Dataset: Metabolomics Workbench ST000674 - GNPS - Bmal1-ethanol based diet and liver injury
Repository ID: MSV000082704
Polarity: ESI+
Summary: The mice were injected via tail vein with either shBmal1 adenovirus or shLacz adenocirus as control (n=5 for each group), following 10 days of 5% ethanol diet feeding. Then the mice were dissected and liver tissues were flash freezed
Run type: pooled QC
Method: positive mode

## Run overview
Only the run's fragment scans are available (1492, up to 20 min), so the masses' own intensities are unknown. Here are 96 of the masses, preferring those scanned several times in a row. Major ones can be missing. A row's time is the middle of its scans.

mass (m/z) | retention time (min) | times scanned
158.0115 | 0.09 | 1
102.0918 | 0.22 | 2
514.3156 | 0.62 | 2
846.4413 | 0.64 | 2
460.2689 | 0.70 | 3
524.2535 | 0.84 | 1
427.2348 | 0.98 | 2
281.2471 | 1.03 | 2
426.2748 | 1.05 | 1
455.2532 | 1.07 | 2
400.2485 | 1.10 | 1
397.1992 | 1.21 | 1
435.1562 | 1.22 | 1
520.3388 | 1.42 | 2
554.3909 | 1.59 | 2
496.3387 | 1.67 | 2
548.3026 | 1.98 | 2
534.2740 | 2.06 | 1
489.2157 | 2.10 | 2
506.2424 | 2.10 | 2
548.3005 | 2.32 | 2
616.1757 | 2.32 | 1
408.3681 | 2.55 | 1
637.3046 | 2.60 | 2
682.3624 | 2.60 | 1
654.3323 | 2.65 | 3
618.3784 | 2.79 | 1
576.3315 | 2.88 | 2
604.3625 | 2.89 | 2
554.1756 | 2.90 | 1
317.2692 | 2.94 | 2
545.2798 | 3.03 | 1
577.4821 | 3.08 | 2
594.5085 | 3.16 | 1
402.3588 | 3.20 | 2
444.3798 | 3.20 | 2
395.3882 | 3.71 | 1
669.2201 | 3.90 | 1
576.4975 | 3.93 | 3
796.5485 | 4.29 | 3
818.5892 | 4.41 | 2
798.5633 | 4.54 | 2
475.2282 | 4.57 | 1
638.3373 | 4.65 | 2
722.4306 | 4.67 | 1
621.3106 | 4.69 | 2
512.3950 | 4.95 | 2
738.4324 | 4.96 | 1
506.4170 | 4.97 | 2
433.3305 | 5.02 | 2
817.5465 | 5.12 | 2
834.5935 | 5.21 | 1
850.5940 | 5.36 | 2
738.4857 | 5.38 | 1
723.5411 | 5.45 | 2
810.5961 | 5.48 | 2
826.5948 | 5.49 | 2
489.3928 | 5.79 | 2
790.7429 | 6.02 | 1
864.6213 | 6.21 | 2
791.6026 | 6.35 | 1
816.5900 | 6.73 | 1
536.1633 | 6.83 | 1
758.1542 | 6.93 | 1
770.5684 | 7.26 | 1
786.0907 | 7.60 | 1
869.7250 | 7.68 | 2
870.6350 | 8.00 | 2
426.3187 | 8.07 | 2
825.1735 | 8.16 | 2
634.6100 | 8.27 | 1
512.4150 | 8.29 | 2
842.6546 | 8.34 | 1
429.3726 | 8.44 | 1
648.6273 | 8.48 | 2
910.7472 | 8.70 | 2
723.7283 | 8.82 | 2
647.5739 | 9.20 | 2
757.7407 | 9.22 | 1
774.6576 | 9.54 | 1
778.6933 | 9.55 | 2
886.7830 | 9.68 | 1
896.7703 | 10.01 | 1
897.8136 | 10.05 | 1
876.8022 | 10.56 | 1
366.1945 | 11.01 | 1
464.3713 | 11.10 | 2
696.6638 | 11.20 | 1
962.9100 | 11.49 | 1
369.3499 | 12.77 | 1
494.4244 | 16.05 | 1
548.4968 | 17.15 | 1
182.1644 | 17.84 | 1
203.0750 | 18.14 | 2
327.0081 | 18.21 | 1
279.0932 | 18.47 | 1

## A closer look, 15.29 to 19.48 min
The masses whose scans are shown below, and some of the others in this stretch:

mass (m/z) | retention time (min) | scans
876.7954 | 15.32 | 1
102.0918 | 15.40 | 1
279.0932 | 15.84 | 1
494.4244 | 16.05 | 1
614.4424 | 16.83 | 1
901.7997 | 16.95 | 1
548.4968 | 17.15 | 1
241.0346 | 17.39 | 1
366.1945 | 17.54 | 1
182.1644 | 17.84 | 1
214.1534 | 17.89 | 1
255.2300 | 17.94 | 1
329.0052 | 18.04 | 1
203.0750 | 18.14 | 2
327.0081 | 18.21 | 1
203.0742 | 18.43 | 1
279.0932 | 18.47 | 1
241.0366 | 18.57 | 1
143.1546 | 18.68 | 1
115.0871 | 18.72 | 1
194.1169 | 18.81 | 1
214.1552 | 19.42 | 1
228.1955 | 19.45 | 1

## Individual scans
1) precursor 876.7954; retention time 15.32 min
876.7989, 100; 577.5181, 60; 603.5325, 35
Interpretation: Level 3: TG 52:2 | C55H102O6 | [M+NH4]+.
Annotated peaks: 577.5181 C37H69O4+ | 876.7989 C55H106NO6+ precursor

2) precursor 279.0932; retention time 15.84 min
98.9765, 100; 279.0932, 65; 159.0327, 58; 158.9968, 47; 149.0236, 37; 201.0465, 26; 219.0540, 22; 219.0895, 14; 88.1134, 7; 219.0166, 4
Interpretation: Composition C18H16OP+; not identified further. Much of the strong signal is not assigned to this ion.

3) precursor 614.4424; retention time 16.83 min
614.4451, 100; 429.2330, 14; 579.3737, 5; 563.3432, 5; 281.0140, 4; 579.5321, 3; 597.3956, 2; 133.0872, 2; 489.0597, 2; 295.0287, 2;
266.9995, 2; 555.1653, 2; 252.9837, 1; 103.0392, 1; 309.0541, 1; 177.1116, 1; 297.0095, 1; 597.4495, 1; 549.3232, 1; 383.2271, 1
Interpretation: Tentatively CCCCCCCCCCCCOCCOCCOCCOCCOCCOCCOCCOCCOCC(=O)O or a related isomer (C30H60O11, [M+NH4]+).

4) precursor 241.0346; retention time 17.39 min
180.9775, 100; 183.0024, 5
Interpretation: Likely inorganic or metal-containing ion. (p = 0.65)

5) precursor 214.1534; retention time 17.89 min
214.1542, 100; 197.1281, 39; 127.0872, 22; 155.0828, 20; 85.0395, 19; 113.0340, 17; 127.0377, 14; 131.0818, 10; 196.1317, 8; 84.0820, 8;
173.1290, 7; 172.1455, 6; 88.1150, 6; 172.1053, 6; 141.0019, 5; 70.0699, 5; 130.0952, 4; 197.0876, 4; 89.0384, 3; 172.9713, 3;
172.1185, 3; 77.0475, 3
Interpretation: Ion formula probably C10H20N3O2+. (p = 0.74).
Annotated peaks: 84.0820 C5H10N+ (C5H10N2O2 lost) | 85.0395 C3H5N2O+ (C7H15NO lost) | 89.0384 C7H5+ | 113.0340 C4H5N2O2+ (C6H15N lost) | 127.0872 C6H11N2O+ (C4H9NO lost) | 131.0818 C5H11N2O2+ (C5H9N lost) | 155.0828 C7H11N2O2+ (C3H9N lost) | 172.1455 C8H18N3O+ (C2H2O lost) | 173.1290 C8H17N2O2+ (C2H3N lost) | 197.1281 C10H17N2O2+ (NH3 lost) | 214.1542 C10H20N3O2+ precursor

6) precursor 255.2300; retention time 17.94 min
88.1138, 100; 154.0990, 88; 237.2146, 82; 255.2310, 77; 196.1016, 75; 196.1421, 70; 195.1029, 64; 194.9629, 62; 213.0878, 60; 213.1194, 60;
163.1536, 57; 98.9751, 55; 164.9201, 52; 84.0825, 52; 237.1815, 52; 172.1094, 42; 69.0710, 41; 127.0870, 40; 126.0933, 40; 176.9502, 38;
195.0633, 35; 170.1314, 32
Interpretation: Unknown.

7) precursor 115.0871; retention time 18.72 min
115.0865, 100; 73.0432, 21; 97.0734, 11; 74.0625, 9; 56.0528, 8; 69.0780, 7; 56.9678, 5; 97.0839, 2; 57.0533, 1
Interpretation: Composition C5H11N2O+; not identified further. A better scan would help confirm this.

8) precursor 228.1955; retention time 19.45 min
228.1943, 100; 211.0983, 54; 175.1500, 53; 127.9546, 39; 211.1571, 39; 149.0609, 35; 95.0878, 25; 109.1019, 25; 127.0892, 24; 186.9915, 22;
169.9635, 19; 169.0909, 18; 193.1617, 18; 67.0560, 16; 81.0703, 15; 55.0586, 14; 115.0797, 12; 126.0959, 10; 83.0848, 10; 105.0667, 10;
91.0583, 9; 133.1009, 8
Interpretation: Low-mass fragments fit 109.1019 C8H13+, 81.0703 C6H9+.

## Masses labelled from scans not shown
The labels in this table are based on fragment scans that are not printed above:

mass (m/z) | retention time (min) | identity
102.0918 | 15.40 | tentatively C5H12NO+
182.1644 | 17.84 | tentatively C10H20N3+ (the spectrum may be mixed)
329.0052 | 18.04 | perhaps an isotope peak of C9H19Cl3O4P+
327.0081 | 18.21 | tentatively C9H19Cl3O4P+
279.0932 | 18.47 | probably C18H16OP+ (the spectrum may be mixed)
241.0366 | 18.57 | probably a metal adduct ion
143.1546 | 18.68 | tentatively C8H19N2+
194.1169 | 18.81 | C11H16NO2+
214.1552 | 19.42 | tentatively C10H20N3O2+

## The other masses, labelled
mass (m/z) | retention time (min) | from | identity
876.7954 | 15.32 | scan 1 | TG 52:2, C55H102O6 [M+NH4]+
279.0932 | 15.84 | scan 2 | probably C18H16OP+ (the spectrum may be mixed)
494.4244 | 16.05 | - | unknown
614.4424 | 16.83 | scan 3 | tentatively CCCCCCCCCCCCOCCOCCOCCOCCOCCOCCOCCOCCOCC(=O)O or an isomer, C30H60O11 [M+NH4]+, usually a lab contaminant
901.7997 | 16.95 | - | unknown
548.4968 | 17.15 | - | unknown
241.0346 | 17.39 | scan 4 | probably an inorganic or metal-containing ion
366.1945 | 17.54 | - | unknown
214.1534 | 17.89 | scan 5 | tentatively C10H20N3O2+
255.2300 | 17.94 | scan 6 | unknown
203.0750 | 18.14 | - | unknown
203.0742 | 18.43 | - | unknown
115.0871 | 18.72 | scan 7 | probably C5H11N2O+
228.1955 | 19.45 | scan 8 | unknown